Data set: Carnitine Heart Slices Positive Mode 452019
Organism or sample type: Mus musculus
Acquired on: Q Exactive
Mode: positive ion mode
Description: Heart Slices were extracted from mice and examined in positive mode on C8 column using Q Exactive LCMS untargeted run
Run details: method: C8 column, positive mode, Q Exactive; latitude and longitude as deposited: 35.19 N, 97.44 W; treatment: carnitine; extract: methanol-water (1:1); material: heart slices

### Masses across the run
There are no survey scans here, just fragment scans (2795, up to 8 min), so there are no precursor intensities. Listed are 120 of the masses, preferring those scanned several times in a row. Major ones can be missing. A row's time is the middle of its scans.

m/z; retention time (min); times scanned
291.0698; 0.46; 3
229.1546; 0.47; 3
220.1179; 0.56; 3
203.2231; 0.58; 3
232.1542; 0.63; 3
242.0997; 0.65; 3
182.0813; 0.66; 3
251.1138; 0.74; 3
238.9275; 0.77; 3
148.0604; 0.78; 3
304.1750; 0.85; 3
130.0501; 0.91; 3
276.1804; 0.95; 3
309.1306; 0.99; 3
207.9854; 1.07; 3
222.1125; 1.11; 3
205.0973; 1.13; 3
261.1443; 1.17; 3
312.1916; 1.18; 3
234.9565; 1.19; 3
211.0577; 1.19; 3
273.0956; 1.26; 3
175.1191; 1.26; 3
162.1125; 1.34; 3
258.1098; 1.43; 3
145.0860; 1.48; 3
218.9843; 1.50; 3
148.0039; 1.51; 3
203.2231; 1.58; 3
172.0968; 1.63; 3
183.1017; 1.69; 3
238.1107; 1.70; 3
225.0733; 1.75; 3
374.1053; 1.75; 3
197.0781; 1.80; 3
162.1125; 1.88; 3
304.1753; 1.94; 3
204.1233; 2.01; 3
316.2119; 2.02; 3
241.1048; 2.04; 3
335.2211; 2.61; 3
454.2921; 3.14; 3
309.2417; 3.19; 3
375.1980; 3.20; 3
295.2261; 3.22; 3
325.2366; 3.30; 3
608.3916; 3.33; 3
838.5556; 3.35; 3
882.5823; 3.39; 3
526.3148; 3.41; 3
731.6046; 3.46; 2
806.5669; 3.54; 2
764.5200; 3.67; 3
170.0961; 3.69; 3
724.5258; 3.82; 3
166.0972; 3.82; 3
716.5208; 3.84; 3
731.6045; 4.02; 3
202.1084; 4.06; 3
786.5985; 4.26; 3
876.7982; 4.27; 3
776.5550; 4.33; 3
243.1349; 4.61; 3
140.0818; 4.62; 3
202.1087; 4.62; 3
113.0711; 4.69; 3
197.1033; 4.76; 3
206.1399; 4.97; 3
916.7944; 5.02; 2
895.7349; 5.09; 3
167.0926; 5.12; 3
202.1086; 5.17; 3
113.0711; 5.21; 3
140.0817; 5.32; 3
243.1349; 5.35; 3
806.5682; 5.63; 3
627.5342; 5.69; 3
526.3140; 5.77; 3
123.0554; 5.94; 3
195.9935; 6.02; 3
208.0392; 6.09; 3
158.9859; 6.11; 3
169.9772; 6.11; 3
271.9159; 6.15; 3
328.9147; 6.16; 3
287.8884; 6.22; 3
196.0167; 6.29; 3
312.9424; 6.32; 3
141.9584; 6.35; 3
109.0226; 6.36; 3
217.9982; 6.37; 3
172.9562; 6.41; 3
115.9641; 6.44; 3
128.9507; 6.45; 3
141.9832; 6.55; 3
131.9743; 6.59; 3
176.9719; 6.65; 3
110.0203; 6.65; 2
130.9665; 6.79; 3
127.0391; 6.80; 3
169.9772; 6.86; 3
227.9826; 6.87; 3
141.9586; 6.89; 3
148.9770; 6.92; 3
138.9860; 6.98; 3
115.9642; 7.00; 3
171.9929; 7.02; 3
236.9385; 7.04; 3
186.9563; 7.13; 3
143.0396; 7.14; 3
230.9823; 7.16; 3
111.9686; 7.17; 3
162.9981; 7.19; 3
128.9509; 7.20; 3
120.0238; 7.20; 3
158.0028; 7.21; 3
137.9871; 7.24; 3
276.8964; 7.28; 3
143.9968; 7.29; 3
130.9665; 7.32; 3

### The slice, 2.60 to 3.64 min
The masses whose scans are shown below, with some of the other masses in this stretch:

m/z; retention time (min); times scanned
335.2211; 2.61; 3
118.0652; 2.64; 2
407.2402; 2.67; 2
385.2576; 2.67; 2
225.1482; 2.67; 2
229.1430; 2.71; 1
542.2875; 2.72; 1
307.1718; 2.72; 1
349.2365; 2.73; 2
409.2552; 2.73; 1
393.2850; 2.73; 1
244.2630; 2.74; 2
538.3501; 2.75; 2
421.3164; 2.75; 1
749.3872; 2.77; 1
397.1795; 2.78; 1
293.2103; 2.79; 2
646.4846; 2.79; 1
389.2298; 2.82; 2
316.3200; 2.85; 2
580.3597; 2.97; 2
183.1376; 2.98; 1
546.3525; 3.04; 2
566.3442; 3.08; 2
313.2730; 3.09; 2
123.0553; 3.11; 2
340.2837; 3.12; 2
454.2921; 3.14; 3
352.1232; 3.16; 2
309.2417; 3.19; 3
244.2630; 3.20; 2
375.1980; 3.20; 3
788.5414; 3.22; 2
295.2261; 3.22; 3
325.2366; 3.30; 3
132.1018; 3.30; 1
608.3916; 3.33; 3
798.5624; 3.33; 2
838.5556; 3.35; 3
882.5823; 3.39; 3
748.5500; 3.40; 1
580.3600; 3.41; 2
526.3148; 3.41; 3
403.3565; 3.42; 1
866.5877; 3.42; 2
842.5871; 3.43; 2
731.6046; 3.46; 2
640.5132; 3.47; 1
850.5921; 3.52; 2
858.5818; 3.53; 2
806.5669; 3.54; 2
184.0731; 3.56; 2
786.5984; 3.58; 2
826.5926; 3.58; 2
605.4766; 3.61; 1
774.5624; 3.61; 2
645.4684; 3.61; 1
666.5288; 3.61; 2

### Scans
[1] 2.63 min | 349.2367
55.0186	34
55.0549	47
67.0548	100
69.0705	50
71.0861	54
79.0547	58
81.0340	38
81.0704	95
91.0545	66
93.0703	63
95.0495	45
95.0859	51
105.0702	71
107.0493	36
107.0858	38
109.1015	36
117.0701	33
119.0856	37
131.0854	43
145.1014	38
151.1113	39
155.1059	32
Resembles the [M+H]+ spectrum of 4-acetyloxy-8-(3-oxo-2-pent-2-enylcyclopenten-1-yl)octanoic acid (CCC=CCC1=C(CCCCC(CCC(=O)O)OC(C)=O)CCC1=O, m/z 351.2166); the precursor differs by +CH2 -O. Ion C21H33O4+, neutral C21H32O4. The link is tentative.
Annotated peaks:
  m/z 145.1014 C11H13+
  m/z 131.0854 C10H11+
  m/z 119.0856 C9H11+
  m/z 117.0701 C9H9+
  m/z 107.0858 C8H11+
  m/z 107.0493 C7H7O+
  m/z 105.0702 C8H9+
  m/z 95.0859 C7H11+
  m/z 95.0495 C6H7O+
  m/z 93.0703 C7H9+
  m/z 91.0545 C7H7+
  m/z 81.0704 C6H9+
  m/z 79.0547 C6H7+
  m/z 69.0705 C5H9+
  m/z 67.0548 C5H7+
  m/z 55.0549 C4H7+
  m/z 55.0186 C3H3O+

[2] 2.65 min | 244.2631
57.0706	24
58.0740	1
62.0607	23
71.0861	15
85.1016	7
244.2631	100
Ion formula C15H34NO+; adduct and structure open.
Annotated peaks:
  m/z 244.2631 C15H34NO+ (precursor)
  m/z 85.1016 C6H13+
  m/z 71.0861 C5H11+
  m/z 62.0607 C2H8NO+
  m/z 57.0706 C4H9+

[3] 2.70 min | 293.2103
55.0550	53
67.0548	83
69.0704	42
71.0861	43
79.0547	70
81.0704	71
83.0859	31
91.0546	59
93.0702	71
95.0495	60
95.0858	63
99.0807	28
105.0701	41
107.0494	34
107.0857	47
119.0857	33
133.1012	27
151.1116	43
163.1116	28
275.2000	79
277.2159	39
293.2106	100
C18H29O3+; most likely C18H28O3 as [M+H]+. No structure assigned. Likely class: Fatty Acyls.
Annotated peaks:
  m/z 293.2106 C18H29O3+ (precursor)
  m/z 275.2000 C18H27O2+ loss of H2O
  m/z 163.1116 C11H15O+
  m/z 151.1116 C10H15O+
  m/z 133.1012 C10H13+
  m/z 119.0857 C9H11+
  m/z 107.0857 C8H11+
  m/z 107.0494 C7H7O+
  m/z 105.0701 C8H9+
  m/z 99.0807 C6H11O+
  m/z 95.0858 C7H11+
  m/z 95.0495 C6H7O+
  m/z 93.0702 C7H9+
  m/z 91.0546 C7H7+
  m/z 83.0859 C6H11+
  m/z 81.0704 C6H9+
  m/z 79.0547 C6H7+
  m/z 71.0861 C5H11+
  m/z 69.0704 C5H9+
  m/z 67.0548 C5H7+
  m/z 55.0550 C4H7+

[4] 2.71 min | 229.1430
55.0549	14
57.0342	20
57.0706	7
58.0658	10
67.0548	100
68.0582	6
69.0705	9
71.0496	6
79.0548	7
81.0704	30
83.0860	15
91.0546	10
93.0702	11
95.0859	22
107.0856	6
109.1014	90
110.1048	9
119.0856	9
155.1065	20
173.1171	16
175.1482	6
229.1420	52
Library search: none. No confident formula. Mass differences fit C6H10O4 to 83.0860. Fragments with one fitting formula: 109.1014 C8H13+, 107.0856 C8H11+, 95.0859 C7H11+, 93.0702 C7H9+, 83.0860 C6H11+, 81.0704 C6H9+, 79.0548 C6H7+, 71.0496 C4H7O+, 69.0705 C5H9+, 67.0548 C5H7+, 58.0658 C3H8N+, 57.0706 C4H9+, 57.0342 C3H5O+, 55.0549 C4H7+.

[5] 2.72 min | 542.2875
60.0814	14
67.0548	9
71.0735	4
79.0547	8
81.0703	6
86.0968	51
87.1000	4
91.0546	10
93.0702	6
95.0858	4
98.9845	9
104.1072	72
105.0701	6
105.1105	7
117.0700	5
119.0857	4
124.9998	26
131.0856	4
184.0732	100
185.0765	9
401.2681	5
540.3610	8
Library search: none. No confident formula. Fragments with one fitting formula: 105.0701 C8H9+, 104.1072 C5H14NO+, 93.0702 C7H9+, 91.0546 C7H7+, 86.0968 C5H12N+, 81.0703 C6H9+, 79.0547 C6H7+, 67.0548 C5H7+, 60.0814 C3H10N+. Often a marker: 104.1072 (choline); isomers are possible.

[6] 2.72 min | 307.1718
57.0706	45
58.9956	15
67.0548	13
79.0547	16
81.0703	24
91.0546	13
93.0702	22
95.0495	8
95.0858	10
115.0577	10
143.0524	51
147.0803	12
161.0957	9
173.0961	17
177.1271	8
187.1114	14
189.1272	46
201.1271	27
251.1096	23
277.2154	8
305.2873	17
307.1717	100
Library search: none. Tentative formulas, best first: C18H27O2S+, score 0.80. If C18H27O2S+: fragment formulas: 251.1096 C14H19O2S+, 201.1271 C14H17O+, 189.1272 C13H17O+, 187.1114 C13H15O+, 177.1271 C12H17O+, 173.0961 C12H13O+, 161.0957 C11H13O+, 147.0803 C10H11O+, 143.0524 C7H11OS+, 115.0577 C6H11S+, 95.0858 C7H11+, 95.0495 C6H7O+, 93.0702 C7H9+, 91.0546 C7H7+, 81.0703 C6H9+, 79.0547 C6H7+, 67.0548 C5H7+, 58.9956 C2H3S+, 57.0706 C4H9+. Mass differences fit C4H8 to 251.1096.

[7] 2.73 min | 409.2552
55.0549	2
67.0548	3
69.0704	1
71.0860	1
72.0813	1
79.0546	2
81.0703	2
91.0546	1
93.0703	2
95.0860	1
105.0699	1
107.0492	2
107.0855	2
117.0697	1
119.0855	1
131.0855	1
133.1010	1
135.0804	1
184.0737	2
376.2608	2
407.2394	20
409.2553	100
Ion formula C21H38NaO6+; adduct and structure open. This ion alone may not settle the call.

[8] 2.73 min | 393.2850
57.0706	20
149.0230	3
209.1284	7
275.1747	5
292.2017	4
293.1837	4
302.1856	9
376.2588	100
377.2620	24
[M+NH4]+ of C21H33N3O3; best candidate, uncertain: CC(C)(C)C(=O)Nc1cc(NC(=O)C(C)(C)C)cc(NC(=O)C(C)(C)C)c1. Likely class: Benzene and substituted derivatives.
Candidates for C21H33N3O3 [M+NH4]+, with the chance of each:
  64% CC(C)(C)C(=O)Nc1cc(NC(=O)C(C)(C)C)cc(NC(=O)C(C)(C)C)c1
  5% N-[3,5-bis(2-methylbutanoylamino)phenyl]-2-methylbutanamide, CCC(C)C(=O)Nc1cc(NC(=O)C(C)CC)cc(NC(=O)C(C)CC)c1
  31% other
Annotated peaks:
  m/z 376.2588 C21H34N3O3+ loss of NH3
  m/z 275.1747 C16H23N2O2+
  m/z 209.1284 C11H17N2O2+
  m/z 57.0706 C4H9+

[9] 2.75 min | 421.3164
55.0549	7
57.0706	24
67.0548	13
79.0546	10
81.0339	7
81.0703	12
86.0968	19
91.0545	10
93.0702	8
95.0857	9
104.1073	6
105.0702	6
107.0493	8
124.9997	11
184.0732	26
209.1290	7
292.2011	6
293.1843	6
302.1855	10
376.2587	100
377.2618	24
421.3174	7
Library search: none. Tentative formulas, best first: C23H41N4O3+, score 0.18. Fragments with one fitting formula: 107.0493 C7H7O+, 105.0702 C8H9+, 104.1073 C5H14NO+, 95.0857 C7H11+, 93.0702 C7H9+, 91.0545 C7H7+, 86.0968 C5H12N+, 81.0703 C6H9+, 81.0339 C5H5O+, 79.0546 C6H7+, 67.0548 C5H7+, 57.0706 C4H9+, 55.0549 C4H7+.

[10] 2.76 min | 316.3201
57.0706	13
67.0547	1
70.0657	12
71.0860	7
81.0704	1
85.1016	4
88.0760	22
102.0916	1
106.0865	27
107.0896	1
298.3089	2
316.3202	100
Ion formula C19H42NO2+; adduct and structure open.
Annotated peaks:
  m/z 316.3202 C19H42NO2+ (precursor)
  m/z 85.1016 C6H13+
  m/z 81.0704 C6H9+
  m/z 71.0860 C5H11+
  m/z 57.0706 C4H9+

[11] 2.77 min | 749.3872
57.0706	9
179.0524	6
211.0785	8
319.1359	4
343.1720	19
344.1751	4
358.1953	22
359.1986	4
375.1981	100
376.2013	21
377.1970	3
Possibly a dimer of the ion at 375.1981. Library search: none. Tentative formulas, best first: C35H61N2O13S+, score 0.17. Fragments with one fitting formula: 57.0706 C4H9+.

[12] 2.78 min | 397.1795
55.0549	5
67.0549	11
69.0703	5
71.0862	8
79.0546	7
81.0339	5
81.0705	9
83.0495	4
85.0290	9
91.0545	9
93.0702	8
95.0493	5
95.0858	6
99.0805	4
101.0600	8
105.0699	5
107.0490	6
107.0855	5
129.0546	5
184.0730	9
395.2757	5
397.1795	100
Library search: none. No confident formula. Fragments with one fitting formula: 107.0855 C8H11+, 105.0699 C8H9+, 101.0600 C5H9O2+, 95.0858 C7H11+, 95.0493 C6H7O+, 93.0702 C7H9+, 91.0545 C7H7+, 85.0290 C4H5O2+, 83.0495 C5H7O+, 81.0705 C6H9+, 81.0339 C5H5O+, 79.0546 C6H7+, 71.0862 C5H11+, 69.0703 C5H9+, 67.0549 C5H7+, 55.0549 C4H7+. Often a marker: 91.0545 (benzyl or tropylium); isomers are possible.

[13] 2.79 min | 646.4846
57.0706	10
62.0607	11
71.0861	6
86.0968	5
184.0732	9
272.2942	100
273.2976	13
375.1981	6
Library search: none. Tentative formulas, best first: C33H69NNaO9+, score 0.09. Fragments with one fitting formula: 71.0861 C5H11+, 62.0607 C2H8NO+, 57.0706 C4H9+.

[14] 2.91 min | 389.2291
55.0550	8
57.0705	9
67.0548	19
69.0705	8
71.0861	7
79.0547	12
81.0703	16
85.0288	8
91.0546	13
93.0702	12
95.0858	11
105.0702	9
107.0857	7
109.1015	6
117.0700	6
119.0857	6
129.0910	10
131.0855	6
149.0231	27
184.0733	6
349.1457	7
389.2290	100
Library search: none. No confident formula. Fragments with one fitting formula: 131.0855 C10H11+, 119.0857 C9H11+, 117.0700 C9H9+, 109.1015 C8H13+, 107.0857 C8H11+, 105.0702 C8H9+, 95.0858 C7H11+, 93.0702 C7H9+, 91.0546 C7H7+, 85.0288 C4H5O2+, 81.0703 C6H9+, 79.0547 C6H7+, 71.0861 C5H11+, 69.0705 C5H9+, 67.0548 C5H7+, 57.0705 C4H9+, 55.0550 C4H7+. Often a marker: 91.0546 (benzyl or tropylium); isomers are possible.

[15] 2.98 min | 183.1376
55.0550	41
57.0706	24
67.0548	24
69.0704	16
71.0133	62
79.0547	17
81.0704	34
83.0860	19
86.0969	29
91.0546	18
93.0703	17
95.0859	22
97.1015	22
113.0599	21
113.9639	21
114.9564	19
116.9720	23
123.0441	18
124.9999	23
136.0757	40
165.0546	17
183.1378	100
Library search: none. No confident formula. Fragments with one fitting formula: 113.0599 C6H9O2+, 97.1015 C7H13+, 95.0859 C7H11+, 93.0703 C7H9+, 83.0860 C6H11+, 81.0704 C6H9+, 79.0547 C6H7+, 71.0133 C3H3O2+, 69.0704 C5H9+, 67.0548 C5H7+, 57.0706 C4H9+, 55.0550 C4H7+.

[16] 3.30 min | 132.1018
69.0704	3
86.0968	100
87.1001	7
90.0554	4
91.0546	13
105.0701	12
[M+H]+ of C6H13NO2; a weak lead is Leucine, CC(C)CC(N)C(=O)O or something close to it. Likely class: Carboxylic acids and derivatives.
Annotated peaks:
  m/z 90.0554 C3H8NO2+ loss of C3H6
  m/z 86.0968 C5H12N+ loss of CH2O2

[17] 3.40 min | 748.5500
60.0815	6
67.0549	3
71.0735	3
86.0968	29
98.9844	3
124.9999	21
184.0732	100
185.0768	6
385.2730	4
Likely the lipid PC 32:1;O (C40H78NO9P, [M+H]+).
Annotated peaks:
  m/z 184.0732 C5H15NO4P+
  m/z 124.9999 C2H6O4P+
  m/z 86.0968 C5H12N+
  m/z 60.0815 C3H10N+

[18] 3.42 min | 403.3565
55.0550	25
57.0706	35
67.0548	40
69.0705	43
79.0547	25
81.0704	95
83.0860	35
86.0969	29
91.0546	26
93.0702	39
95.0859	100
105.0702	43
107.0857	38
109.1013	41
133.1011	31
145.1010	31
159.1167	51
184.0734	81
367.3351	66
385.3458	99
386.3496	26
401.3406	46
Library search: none. No confident formula. Fragments with one fitting formula: 159.1167 C12H15+, 145.1010 C11H13+, 133.1011 C10H13+, 109.1013 C8H13+, 107.0857 C8H11+, 105.0702 C8H9+, 95.0859 C7H11+, 93.0702 C7H9+, 91.0546 C7H7+, 86.0969 C5H12N+, 83.0860 C6H11+, 81.0704 C6H9+, 79.0547 C6H7+, 69.0705 C5H9+, 67.0548 C5H7+, 57.0706 C4H9+, 55.0550 C4H7+. Often a marker: 91.0546 (benzyl or tropylium); isomers are possible.

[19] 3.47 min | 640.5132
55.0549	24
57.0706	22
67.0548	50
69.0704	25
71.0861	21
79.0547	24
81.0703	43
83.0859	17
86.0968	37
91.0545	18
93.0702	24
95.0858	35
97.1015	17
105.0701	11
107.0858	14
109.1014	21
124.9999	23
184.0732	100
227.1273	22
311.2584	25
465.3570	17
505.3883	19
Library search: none. No confident formula. Fragments with one fitting formula: 109.1014 C8H13+, 107.0858 C8H11+, 105.0701 C8H9+, 97.1015 C7H13+, 95.0858 C7H11+, 93.0702 C7H9+, 91.0545 C7H7+, 86.0968 C5H12N+, 83.0859 C6H11+, 81.0703 C6H9+, 79.0547 C6H7+, 71.0861 C5H11+, 69.0704 C5H9+, 67.0548 C5H7+, 57.0706 C4H9+, 55.0549 C4H7+. Often a marker: 91.0545 (benzyl or tropylium); isomers are possible.

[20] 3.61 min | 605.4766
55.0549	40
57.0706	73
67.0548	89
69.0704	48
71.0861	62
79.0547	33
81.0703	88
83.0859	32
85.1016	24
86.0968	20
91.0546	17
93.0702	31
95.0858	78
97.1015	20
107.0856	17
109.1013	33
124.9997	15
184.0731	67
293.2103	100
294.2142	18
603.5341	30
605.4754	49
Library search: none. No confident formula. Fragments with one fitting formula: 109.1013 C8H13+, 107.0856 C8H11+, 97.1015 C7H13+, 95.0858 C7H11+, 93.0702 C7H9+, 91.0546 C7H7+, 86.0968 C5H12N+, 85.1016 C6H13+, 83.0859 C6H11+, 81.0703 C6H9+, 79.0547 C6H7+, 71.0861 C5H11+, 69.0704 C5H9+, 67.0548 C5H7+, 57.0706 C4H9+, 55.0549 C4H7+. Often a marker: 91.0546 (benzyl or tropylium); isomers are possible.

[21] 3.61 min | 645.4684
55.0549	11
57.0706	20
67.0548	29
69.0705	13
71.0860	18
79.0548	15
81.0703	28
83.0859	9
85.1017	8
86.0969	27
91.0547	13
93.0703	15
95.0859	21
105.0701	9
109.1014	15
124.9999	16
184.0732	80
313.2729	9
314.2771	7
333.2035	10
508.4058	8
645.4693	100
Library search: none. No confident formula. Fragments with one fitting formula: 109.1014 C8H13+, 105.0701 C8H9+, 95.0859 C7H11+, 93.0703 C7H9+, 91.0547 C7H7+, 86.0969 C5H12N+, 85.1017 C6H13+, 83.0859 C6H11+, 81.0703 C6H9+, 79.0548 C6H7+, 71.0860 C5H11+, 69.0705 C5H9+, 67.0548 C5H7+, 57.0706 C4H9+, 55.0549 C4H7+. Often a marker: 91.0547 (benzyl or tropylium); isomers are possible.

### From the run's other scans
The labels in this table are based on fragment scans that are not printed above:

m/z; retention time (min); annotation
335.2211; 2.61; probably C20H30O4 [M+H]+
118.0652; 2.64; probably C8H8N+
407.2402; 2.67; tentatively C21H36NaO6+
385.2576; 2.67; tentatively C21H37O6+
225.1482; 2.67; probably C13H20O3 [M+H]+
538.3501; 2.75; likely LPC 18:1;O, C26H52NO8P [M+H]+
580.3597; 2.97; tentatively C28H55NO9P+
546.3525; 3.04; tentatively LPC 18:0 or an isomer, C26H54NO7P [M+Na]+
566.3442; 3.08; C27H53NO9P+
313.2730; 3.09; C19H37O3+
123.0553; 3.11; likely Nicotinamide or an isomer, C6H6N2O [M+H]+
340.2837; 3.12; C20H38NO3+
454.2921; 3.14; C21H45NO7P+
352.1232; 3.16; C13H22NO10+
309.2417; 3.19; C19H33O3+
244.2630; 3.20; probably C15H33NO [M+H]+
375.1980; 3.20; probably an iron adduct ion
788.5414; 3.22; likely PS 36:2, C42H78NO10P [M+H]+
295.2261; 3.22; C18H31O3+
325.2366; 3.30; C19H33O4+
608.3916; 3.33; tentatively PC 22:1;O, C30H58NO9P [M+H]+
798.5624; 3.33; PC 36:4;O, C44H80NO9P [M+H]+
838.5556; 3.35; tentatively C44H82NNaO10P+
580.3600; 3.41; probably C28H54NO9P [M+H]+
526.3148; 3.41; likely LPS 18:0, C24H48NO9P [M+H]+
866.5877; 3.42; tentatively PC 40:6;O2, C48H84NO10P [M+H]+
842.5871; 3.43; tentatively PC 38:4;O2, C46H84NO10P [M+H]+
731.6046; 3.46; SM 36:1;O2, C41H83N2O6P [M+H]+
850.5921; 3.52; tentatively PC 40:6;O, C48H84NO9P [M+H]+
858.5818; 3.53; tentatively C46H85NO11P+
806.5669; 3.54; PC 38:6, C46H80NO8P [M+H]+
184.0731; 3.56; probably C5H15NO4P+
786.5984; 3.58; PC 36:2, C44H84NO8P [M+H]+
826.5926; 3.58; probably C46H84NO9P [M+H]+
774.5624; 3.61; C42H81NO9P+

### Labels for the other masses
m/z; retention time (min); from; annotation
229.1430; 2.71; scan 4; unknown
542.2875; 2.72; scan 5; unknown
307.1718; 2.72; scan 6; unknown
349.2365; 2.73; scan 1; probably C21H32O4 [M+H]+
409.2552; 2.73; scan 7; probably C21H38NaO6+
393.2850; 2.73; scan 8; tentatively CC(C)(C)C(=O)Nc1cc(NC(=O)C(C)(C)C)cc(NC(=O)C(C)(C)C)c1, C21H33N3O3 [M+NH4]+, usually a lab contaminant
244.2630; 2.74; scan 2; C15H34NO+
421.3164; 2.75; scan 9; unknown
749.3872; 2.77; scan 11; unknown
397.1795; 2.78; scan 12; unknown
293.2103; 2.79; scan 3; probably C18H28O3 [M+H]+
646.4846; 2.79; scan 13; unknown
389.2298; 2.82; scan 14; unknown
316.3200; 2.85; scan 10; C19H42NO2+
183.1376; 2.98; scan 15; unknown
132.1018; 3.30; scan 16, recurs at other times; tentatively Leucine or an isomer, C6H13NO2 [M+H]+ (perhaps background, or a peak's tail)
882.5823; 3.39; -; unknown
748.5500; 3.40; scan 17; likely PC 32:1;O, C40H78NO9P [M+H]+
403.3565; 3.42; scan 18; unknown
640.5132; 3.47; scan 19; unknown
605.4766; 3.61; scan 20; unknown
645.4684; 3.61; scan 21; unknown
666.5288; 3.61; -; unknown